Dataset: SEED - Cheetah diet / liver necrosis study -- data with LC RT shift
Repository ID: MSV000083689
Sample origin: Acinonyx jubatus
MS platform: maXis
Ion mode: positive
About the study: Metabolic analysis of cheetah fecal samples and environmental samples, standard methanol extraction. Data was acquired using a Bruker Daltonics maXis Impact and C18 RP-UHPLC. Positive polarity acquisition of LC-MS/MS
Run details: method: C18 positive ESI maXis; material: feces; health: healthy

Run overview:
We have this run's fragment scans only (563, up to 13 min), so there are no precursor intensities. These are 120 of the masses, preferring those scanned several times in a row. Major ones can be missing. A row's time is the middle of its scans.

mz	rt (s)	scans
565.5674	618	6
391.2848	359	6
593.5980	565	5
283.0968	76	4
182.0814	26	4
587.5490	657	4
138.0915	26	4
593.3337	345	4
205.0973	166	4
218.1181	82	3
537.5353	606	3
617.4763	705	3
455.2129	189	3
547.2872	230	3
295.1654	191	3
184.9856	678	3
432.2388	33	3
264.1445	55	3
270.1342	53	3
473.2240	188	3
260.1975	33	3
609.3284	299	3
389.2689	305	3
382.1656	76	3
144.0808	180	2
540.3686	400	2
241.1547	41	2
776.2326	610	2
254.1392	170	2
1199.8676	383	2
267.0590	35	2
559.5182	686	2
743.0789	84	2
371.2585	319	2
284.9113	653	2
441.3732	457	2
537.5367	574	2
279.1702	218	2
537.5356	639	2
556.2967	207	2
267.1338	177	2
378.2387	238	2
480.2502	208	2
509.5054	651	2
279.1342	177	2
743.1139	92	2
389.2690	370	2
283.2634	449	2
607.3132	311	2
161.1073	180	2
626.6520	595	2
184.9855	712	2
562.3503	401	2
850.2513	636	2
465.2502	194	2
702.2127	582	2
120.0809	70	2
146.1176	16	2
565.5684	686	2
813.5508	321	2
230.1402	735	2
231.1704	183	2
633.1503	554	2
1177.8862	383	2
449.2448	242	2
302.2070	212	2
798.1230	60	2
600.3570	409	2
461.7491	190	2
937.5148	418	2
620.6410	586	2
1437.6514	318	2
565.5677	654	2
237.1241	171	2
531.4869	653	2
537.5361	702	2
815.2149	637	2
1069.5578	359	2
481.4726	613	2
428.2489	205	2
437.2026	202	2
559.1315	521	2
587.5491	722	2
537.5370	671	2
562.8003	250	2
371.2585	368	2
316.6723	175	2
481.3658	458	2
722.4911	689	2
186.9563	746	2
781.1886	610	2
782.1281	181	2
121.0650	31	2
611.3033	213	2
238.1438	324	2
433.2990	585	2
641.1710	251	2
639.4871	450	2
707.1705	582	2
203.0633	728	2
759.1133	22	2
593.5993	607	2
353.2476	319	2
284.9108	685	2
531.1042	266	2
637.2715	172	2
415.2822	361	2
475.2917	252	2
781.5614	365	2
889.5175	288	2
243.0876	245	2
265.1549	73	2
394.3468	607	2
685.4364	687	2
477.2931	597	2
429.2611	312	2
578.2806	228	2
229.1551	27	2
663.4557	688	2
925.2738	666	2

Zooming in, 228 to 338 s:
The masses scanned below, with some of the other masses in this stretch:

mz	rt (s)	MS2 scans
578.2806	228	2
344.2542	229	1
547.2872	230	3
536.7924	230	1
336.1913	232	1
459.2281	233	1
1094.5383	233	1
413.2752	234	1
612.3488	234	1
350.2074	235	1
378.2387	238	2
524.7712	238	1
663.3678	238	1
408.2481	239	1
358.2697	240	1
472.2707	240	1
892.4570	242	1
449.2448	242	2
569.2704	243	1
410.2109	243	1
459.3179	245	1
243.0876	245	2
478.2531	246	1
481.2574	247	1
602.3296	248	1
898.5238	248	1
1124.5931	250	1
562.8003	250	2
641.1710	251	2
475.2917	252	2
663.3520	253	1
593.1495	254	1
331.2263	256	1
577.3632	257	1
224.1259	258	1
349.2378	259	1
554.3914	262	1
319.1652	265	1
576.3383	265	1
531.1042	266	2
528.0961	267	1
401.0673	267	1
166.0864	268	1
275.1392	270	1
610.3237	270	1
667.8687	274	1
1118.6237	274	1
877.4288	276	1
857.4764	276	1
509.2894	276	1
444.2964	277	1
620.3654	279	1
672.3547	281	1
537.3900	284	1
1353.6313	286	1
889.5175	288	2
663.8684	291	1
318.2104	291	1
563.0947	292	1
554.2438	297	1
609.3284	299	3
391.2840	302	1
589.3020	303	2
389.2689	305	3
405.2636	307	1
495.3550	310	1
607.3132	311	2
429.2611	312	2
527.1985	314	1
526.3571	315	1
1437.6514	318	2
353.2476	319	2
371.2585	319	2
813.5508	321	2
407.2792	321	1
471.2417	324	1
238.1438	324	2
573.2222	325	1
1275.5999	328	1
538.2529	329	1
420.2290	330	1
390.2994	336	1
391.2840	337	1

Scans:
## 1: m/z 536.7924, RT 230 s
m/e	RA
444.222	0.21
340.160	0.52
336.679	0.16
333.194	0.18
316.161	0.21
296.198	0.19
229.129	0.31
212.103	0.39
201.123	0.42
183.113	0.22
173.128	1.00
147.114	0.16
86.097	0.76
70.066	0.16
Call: Low-mass fragments fit 173.128 C8H17N2O2+, 86.097 C5H12N+.

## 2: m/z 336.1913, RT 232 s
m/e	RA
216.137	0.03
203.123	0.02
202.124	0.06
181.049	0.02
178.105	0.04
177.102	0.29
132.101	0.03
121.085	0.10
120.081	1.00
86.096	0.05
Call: C17H26N3O4+; most likely C17H25N3O4 as [M+H]+. No structure assigned. Confidence 0.97.
Possible structures for C17H25N3O4 [M+H]+ (probability): Gly-Phe-Leu, CC(C)CC(NC(=O)C(Cc1ccccc1)NC(=O)CN)C(=O)O 0.20; Gly-Phe-Ile, CCC(C)C(NC(=O)C(Cc1ccccc1)NC(=O)CN)C(=O)O 0.06; Phe-Gly-Leu, CC(C)CC(NC(=O)CNC(=O)C(N)Cc1ccccc1)C(=O)O 0.03; not listed 0.71

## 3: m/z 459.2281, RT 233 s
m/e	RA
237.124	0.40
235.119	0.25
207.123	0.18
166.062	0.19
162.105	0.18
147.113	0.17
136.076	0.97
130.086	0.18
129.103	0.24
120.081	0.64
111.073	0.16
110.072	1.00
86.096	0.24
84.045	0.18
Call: Low-mass fragments fit 136.076 C8H10NO+, 130.086 C6H12NO2+, 129.103 C6H13N2O+, 120.081 C8H10N+, 110.072 C5H8N3+.

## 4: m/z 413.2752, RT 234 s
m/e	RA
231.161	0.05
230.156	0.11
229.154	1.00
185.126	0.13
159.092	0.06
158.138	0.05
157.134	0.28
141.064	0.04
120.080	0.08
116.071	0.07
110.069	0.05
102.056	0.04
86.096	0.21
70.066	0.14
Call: C20H37N4O5+; most likely C20H36N4O5 as [M+H]+. No structure assigned. Confidence 0.95. Class: Polypeptides.

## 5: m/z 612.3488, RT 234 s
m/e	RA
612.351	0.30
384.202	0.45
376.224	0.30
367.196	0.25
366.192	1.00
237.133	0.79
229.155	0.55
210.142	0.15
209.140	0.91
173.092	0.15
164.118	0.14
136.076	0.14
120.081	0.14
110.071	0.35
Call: C31H46N7O6+; most likely C31H45N7O6 as [M+H]+. No structure assigned. Confidence 0.97. Class: Polypeptides.

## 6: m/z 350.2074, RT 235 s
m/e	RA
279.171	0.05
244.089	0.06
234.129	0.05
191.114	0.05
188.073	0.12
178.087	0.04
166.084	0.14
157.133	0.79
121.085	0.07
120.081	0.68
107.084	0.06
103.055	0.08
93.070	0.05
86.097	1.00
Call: [M+H]+ of C18H27N3O4; a weak lead is Ala-Leu-Phe, CC(C)CC(NC(=O)C(C)N)C(=O)NC(Cc1ccccc1)C(=O)O or something close to it. Confidence 0.53. Class: Polypeptides.
Possible structures for C18H27N3O4 [M+H]+ (probability): Ala-Leu-Phe, CC(C)CC(NC(=O)C(C)N)C(=O)NC(Cc1ccccc1)C(=O)O 0.40; Ala-Ile-Phe, CCC(C)C(NC(=O)C(C)N)C(=O)NC(Cc1ccccc1)C(=O)O 0.04; Ala-Phe-Leu, CC(C)CC(NC(=O)C(Cc1ccccc1)NC(=O)C(C)N)C(=O)O 0.03; not listed 0.53

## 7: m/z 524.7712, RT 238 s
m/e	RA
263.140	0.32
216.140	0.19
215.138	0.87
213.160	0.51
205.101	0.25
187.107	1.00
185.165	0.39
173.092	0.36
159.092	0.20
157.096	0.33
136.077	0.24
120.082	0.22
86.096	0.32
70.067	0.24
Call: Low-mass fragments fit 173.092 C7H13N2O3+, 159.092 C10H11N2+, 86.096 C5H12N+.

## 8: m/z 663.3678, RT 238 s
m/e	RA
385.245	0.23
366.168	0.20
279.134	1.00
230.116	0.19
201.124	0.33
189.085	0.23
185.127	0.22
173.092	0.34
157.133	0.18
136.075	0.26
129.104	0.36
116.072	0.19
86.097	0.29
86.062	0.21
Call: C32H51N6O9+; most likely C32H50N6O9 as [M+H]+. No structure assigned. Confidence 0.90. Class: Polypeptides.

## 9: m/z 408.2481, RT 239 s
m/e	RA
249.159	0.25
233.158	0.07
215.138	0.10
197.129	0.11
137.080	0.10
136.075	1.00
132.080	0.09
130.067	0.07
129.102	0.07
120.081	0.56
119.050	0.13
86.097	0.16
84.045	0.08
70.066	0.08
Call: Ion formula probably C21H34N3O5+. Confidence 0.59.
Possible structures for C21H33N3O5 [M+H]+ (probability): Tyr-Leu-Leu, CC(C)CC(NC(=O)C(CC(C)C)NC(=O)C(N)Cc1ccc(O)cc1)C(=O)O 0.23; Neurotensin 11-13, CCC(C)C(NC(=O)C(N)Cc1ccc(O)cc1)C(=O)NC(CC(C)C)C(=O)O 0.11; Tyr-Ile-Ile, CCC(C)C(NC(=O)C(NC(=O)C(N)Cc1ccc(O)cc1)C(C)CC)C(=O)O 0.04; Tyr-Leu-Ile, CCC(C)C(NC(=O)C(CC(C)C)NC(=O)C(N)Cc1ccc(O)cc1)C(=O)O 0.04; not listed 0.58

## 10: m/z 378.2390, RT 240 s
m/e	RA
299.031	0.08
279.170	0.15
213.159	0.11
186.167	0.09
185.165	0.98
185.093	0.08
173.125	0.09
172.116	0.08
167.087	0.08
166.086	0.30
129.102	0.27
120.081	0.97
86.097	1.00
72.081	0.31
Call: C20H32N3O4+; most likely C20H31N3O4 as [M+H]+. No structure assigned. Confidence 0.96. Class: Polypeptides.
Possible structures for C20H31N3O4 [M+H]+ (probability): Val-Leu-Phe, CC(C)CC(NC(=O)C(N)C(C)C)C(=O)NC(Cc1ccccc1)C(=O)O 0.19; Val-Ile-Phe, CCC(C)C(NC(=O)C(N)C(C)C)C(=O)NC(Cc1ccccc1)C(=O)O 0.08; not listed 0.73

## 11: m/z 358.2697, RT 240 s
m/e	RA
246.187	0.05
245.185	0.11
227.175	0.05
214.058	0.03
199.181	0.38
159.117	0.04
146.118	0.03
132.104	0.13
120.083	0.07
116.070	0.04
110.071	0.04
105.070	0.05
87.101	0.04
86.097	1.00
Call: C18H36N3O4+; most likely C18H35N3O4 as [M+H]+. No structure assigned. Confidence 0.95.
Possible structures for C18H35N3O4 [M+H]+ (probability): Leu-leu-leu, CC(C)CC(N)C(=O)NC(CC(C)C)C(=O)NC(CC(C)C)C(=O)O 0.15; Ile-Ile-Ile, CCC(C)C(N)C(=O)NC(C(=O)NC(C(=O)O)C(C)CC)C(C)CC 0.04; not listed 0.81

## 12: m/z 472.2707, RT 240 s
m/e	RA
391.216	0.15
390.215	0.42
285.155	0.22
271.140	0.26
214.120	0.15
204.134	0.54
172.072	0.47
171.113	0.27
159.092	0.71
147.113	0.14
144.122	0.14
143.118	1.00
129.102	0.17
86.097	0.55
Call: Low-mass fragments fit 172.072 C6H10N3O3+, 159.092 C10H11N2+, 147.113 C6H15N2O2+, 143.118 C7H15N2O+, 86.097 C5H12N+.

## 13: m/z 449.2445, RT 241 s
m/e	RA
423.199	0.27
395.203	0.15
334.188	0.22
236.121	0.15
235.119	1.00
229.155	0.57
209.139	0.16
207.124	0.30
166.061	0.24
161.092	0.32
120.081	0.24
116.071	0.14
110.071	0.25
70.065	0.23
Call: Probably not a sample metabolite as such: magnesium adduct ion, MgC17H37N4O8+. Confidence 0.81.

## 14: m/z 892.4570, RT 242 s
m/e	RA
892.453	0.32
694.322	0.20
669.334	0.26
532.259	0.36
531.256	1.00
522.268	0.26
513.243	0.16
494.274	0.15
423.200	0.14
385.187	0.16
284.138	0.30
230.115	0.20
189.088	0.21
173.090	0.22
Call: [M+H]+ of C44H61N9O11; a weak lead is CC(C)C(N)C(=O)NC(C(=O)NC(Cc1ccc(O)cc1)C(=O)N1CCCC1C(=O)NC(Cc1c[nH]c2ccccc12)C(=O)NC(C(=O)NC(CCC(N)=O)C(=O)O)C(C)O)C(C)C or something close to it. Confidence 0.50. Class: Polypeptides.

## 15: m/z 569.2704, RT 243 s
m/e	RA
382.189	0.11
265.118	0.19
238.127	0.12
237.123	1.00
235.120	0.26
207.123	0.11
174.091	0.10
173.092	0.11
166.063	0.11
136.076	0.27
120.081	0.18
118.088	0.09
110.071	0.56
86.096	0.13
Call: Low-mass fragments fit 173.092 C7H13N2O3+, 136.076 C8H10NO+, 120.081 C8H10N+, 110.071 C5H8N3+, 86.096 C5H12N+.

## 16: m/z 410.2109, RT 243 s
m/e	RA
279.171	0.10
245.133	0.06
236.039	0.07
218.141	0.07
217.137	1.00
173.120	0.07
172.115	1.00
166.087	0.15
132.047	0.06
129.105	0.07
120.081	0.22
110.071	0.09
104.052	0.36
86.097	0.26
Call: C20H32N3O4S+; most likely C20H31N3O4S as [M+H]+. No structure assigned. Confidence 0.98. Class: Polypeptides.

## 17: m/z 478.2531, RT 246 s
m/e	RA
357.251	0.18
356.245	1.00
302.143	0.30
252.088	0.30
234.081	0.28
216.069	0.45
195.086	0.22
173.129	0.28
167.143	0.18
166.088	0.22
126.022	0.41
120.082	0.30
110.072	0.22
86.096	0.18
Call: Low-mass fragments fit 167.143 C11H19O+, 86.096 C5H12N+.

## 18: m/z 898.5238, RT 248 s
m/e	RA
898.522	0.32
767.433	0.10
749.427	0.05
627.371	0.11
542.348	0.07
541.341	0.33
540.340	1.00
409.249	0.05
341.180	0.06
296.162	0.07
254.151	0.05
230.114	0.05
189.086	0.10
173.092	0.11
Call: Ion formula probably C41H72N9O13+. Confidence 0.57.

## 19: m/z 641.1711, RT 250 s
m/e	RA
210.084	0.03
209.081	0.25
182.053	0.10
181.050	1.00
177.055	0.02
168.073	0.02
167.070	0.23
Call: Ion formula probably C28H33O17+. Confidence 0.67.

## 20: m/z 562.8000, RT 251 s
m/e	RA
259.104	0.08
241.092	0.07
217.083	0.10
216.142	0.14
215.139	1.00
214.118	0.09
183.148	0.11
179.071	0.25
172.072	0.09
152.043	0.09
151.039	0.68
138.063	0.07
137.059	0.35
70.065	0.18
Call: Low-mass fragments fit 172.072 C6H10N3O3+, 70.065 C4H8N+.

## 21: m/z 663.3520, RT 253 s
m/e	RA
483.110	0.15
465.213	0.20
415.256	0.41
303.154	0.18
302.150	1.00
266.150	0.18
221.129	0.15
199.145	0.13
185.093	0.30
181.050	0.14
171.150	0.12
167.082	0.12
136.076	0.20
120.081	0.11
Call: Low-mass fragments fit 167.082 C8H11N2O2+, 136.076 C8H10NO+, 120.081 C8H10N+.

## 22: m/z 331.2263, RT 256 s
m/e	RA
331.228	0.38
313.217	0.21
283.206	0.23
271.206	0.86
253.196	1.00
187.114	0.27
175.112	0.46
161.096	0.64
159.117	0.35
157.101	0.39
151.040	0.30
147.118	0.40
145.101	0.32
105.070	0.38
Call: Precursor loses H2O to 313.217, C2H4O2 to 271.206. Low-mass fragments fit 159.117 C12H15+, 157.101 C12H13+, 145.101 C11H13+, 105.070 C8H9+. Formula candidates: C21H31O3+, score 0.92.

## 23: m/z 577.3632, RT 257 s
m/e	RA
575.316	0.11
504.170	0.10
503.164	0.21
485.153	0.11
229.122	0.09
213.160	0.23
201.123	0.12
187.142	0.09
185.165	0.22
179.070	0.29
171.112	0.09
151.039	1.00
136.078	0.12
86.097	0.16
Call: Low-mass fragments fit 86.097 C5H12N+.

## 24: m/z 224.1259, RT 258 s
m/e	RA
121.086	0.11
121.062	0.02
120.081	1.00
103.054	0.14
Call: C10H19NNaO3+; most likely C10H19NO3 as [M+Na]+. No structure assigned. Confidence 0.86. Class: Carboxylic acids and derivatives. Another ion of the same compound would help confirm this.

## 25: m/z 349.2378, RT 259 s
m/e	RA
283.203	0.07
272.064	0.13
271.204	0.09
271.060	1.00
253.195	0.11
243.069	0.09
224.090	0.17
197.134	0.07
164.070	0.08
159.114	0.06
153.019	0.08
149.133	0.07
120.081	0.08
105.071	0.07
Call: Composition C21H33O4+; not identified further. This scan alone may not settle the call. Some main peaks are unassigned, so the spectrum may be mixed.

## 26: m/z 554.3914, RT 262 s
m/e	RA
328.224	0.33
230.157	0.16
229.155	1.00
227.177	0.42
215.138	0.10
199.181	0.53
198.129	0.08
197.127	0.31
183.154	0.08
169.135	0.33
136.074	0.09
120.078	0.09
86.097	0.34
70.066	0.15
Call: C28H52N5O6+; most likely C28H51N5O6 as [M+H]+. No structure assigned. Confidence 0.93. Class: Polypeptides.

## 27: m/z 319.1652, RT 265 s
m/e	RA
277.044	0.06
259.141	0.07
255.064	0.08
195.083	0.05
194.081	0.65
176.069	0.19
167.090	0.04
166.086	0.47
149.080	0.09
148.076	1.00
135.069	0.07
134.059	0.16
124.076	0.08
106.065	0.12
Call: C17H23N2O4+; most likely C17H22N2O4 as [M+H]+. No structure assigned. Confidence 0.87.

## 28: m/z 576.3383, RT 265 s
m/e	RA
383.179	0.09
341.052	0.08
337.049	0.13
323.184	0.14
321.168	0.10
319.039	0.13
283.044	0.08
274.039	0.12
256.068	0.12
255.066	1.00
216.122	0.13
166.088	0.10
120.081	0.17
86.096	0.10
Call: C29H46N5O7+; most likely C29H45N5O7 as [M+H]+. No structure assigned. This scan alone may not settle the call. Confidence 0.76.

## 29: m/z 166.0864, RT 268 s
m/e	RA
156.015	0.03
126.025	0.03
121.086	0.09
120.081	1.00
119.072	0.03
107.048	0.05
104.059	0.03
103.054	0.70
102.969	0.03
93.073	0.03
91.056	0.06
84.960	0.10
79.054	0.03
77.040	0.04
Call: [M+H]+ of Phenylalanine (C9H11NO2); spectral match. NC(Cc1ccccc1)C(=O)O. (Carboxylic acids and derivatives)

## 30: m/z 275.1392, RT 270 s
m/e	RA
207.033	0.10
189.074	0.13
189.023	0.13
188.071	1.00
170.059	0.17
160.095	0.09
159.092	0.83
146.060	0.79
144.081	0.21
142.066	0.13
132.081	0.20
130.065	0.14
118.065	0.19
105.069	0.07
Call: C15H19N2O3+; most likely C15H18N2O3 as [M+H]+. No structure assigned. Confidence 0.99. Class: Carboxylic acids and derivatives.
Possible structures for C15H18N2O3 [M+H]+ (probability): C4:0 N-Acyl Tryptophan, CCCC(=O)NC(Cc1c[nH]c2ccccc12)C(=O)O (in silico) 0.07; 3-(1H-indol-3-yl)-2-(2-methylpropanamido)propanoic acid, CC(C)C(=O)NC(Cc1c[nH]c2ccccc12)C(=O)O 0.05; not listed 0.88

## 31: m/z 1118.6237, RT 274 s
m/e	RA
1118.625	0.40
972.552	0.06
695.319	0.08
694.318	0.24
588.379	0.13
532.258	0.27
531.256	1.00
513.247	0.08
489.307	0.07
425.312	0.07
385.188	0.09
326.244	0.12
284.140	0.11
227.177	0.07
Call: Ion formula probably C56H84N11O13+. Some main peaks are unassigned, so the spectrum may be mixed.

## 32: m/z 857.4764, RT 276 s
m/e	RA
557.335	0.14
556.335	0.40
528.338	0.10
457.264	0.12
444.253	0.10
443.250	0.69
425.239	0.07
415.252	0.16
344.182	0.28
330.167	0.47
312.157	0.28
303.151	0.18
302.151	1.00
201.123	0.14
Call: Ion formula probably C42H65N8O11+. Confidence 0.65.

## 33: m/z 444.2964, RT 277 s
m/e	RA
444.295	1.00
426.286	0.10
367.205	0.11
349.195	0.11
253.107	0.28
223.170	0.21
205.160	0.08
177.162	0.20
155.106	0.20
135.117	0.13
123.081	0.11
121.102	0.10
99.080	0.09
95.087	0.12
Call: Precursor loses H2O to 426.286. Ion formula probably C23H42NO7+. This scan alone may not settle the call.

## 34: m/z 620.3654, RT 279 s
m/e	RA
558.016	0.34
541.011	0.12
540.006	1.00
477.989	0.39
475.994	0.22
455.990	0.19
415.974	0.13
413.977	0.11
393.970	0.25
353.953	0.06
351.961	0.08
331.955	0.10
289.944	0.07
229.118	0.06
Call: Composition C31H50N5O8+; not identified further. This scan alone may not settle the call. Some main peaks are unassigned, so the spectrum may be mixed.

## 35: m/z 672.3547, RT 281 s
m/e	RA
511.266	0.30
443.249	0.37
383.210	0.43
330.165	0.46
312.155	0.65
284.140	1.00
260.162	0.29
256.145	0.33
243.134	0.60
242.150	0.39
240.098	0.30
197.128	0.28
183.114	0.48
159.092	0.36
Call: Low-mass fragments fit 159.092 C10H11N2+.

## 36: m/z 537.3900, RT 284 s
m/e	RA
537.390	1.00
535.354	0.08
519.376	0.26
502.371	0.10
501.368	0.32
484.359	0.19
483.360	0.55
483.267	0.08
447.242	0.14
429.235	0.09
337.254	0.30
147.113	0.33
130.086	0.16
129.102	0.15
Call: C30H53N2O6+; most likely C30H52N2O6 as [M+H]+. No structure assigned. Confidence 0.96. Class: Steroids and steroid derivatives.
Possible structures for C30H52N2O6 [M+H]+ (probability): Lys-CA, CC(CCC(=O)NC(CCCCN)C(=O)O)C1CCC2C3C(O)CC4CC(O)CCC4(C)C3CC(O)C12C 0.29; not listed 0.71

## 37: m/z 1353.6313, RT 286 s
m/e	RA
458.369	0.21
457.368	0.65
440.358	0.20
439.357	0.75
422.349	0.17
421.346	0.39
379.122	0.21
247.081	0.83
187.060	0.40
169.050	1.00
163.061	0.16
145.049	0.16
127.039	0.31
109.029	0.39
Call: C63H101O31+; most likely C63H100O31 as [M+H]+. No structure assigned. Confidence 0.89. Class: Organooxygen compounds.
Possible structures for C63H100O31 [M+H]+ (probability): CC(=O)OCC1OC(OC2C(O)COC(OC3C(O)C(C)(C)CC4C5=CCC6C7(C)CCC(OC8OC(C(=O)O)C(O)C(O)C8OC8OC(CO)C(O)C(O)C8OC8OC(CO)C(O)C(O)C8O)C(C)(CO)C7CCC6(C)C5(C)CCC43C)C2O)C(O)C(O)C1OC(C)=O (in silico) 0.07; CC(=O)OCC1OC(OC2C(O)COC(OC3C(O)C(C)(C)CC4C5=CCC6C7(C)CCC(OC8OC(C(=O)O)C(O)C(O)C8OC8OC(CO)C(O)C(O)C8OC8OC(CO)C(O)C(O)C8O)C(C)(CO)C7CCC6(C)C5(C)CCC43C)C2O)C(O)C(OC(C)=O)C1O (in silico) 0.05; not listed 0.88

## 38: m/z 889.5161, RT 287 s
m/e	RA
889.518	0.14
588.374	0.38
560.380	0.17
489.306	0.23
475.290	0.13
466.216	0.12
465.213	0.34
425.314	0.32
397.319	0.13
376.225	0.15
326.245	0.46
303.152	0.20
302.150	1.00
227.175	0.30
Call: [M+H]+ of C47H68N8O9; a weak lead is CC(C)CC(N)C(=O)NC(CC(C)C)C(=O)NC(C(=O)NC(C(=O)NC(Cc1ccc(O)cc1)C(=O)N1CCCC1C(=O)NC(Cc1c[nH]c2ccccc12)C(=O)O)C(C)C)C(C)C or something close to it. Confidence 0.67. Class: Polypeptides.

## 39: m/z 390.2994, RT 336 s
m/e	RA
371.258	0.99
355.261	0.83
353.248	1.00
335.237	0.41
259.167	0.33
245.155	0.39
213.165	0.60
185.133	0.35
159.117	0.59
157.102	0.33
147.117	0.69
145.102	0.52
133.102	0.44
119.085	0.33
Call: Composition C24H40NO3+; not identified further. Confidence 0.93. Class: Steroids and steroid derivatives. This scan alone may not settle the call.

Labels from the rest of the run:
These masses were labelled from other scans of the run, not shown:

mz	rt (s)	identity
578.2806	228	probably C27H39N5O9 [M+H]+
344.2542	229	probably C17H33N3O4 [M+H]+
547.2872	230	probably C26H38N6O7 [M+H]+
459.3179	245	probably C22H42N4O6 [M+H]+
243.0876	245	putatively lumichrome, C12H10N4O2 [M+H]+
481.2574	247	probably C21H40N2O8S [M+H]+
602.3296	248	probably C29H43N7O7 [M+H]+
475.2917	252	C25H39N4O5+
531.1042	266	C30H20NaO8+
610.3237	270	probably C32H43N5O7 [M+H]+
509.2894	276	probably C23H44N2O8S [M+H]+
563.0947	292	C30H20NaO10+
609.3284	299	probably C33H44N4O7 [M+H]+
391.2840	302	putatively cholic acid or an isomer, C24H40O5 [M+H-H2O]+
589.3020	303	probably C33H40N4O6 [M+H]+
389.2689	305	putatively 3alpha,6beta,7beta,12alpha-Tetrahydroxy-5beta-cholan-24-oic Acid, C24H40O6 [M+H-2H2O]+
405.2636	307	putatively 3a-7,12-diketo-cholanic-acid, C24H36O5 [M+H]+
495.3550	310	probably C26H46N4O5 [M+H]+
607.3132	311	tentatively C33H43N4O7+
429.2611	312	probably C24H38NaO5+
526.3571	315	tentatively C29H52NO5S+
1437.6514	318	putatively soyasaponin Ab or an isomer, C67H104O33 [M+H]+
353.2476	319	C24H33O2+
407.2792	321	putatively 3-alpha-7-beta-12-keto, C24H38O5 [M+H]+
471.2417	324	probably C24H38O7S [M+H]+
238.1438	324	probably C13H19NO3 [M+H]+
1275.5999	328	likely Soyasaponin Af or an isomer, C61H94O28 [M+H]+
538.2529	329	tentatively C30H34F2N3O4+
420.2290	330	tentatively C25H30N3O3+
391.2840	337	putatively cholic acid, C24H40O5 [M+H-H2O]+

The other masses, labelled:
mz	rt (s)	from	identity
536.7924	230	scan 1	unlabelled
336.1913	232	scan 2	probably C17H25N3O4 [M+H]+
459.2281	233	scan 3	unlabelled
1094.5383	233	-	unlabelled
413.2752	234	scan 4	probably C20H36N4O5 [M+H]+
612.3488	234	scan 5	probably C31H45N7O6 [M+H]+
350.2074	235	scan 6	tentatively Ala-Leu-Phe or an isomer, C18H27N3O4 [M+H]+
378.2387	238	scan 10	probably C20H31N3O4 [M+H]+
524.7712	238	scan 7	unlabelled
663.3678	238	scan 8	probably C32H50N6O9 [M+H]+
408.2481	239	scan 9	tentatively C21H34N3O5+
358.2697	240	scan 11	probably C18H35N3O4 [M+H]+
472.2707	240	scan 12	unlabelled
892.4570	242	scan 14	tentatively CC(C)C(N)C(=O)NC(C(=O)NC(Cc1ccc(O)cc1)C(=O)N1CCCC1C(=O)NC(Cc1c[nH]c2ccccc12)C(=O)NC(C(=O)NC(CCC(N)=O)C(=O)O)C(C)O)C(C)C or an isomer, C44H61N9O11 [M+H]+
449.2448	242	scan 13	probably a magnesium adduct ion
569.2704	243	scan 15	unlabelled
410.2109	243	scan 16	probably C20H31N3O4S [M+H]+
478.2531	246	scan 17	unlabelled
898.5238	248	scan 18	tentatively C41H72N9O13+
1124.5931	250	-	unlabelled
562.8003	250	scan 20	unlabelled
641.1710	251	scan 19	tentatively C28H33O17+
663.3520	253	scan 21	unlabelled
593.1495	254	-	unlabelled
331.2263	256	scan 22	unlabelled
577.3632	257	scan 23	unlabelled
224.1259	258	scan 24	probably C10H19NO3 [M+Na]+
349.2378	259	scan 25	probably C21H33O4+ (the spectrum may be mixed)
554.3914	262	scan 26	probably C28H51N5O6 [M+H]+
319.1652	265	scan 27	probably C17H22N2O4 [M+H]+
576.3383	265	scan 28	probably C29H45N5O7 [M+H]+
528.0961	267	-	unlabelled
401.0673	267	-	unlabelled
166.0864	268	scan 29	putatively Phenylalanine, C9H11NO2 [M+H]+
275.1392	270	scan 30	probably C15H18N2O3 [M+H]+
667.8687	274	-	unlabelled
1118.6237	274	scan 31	tentatively C56H84N11O13+ (the spectrum may be mixed)
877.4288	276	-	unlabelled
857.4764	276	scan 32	tentatively C42H65N8O11+
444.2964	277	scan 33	tentatively C23H42NO7+
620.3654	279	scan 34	probably C31H50N5O8+ (the spectrum may be mixed)
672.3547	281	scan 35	unlabelled
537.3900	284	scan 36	probably C30H52N2O6 [M+H]+
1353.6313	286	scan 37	probably C63H100O31 [M+H]+
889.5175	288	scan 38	tentatively CC(C)CC(N)C(=O)NC(CC(C)C)C(=O)NC(C(=O)NC(C(=O)NC(Cc1ccc(O)cc1)C(=O)N1CCCC1C(=O)NC(Cc1c[nH]c2ccccc12)C(=O)O)C(C)C)C(C)C or an isomer, C47H68N8O9 [M+H]+
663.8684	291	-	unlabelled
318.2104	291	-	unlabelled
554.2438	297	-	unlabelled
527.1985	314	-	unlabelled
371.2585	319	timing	probably [M+H-2H2O]+ of the molecule that gives 407.2792 (putatively 3-alpha-7-beta-12-keto)
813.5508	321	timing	probably [2M+H]+ of the molecule that gives 407.2792 (putatively 3-alpha-7-beta-12-keto)
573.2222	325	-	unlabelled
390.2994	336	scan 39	probably C24H40NO3+

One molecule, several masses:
- At 321 s, 3 masses probably come from one molecule, putatively 3-alpha-7-beta-12-keto (C24H38O5): 407.2792 [M+H]+, 371.2585 [M+H-2H2O]+ and 813.5508 [2M+H]+.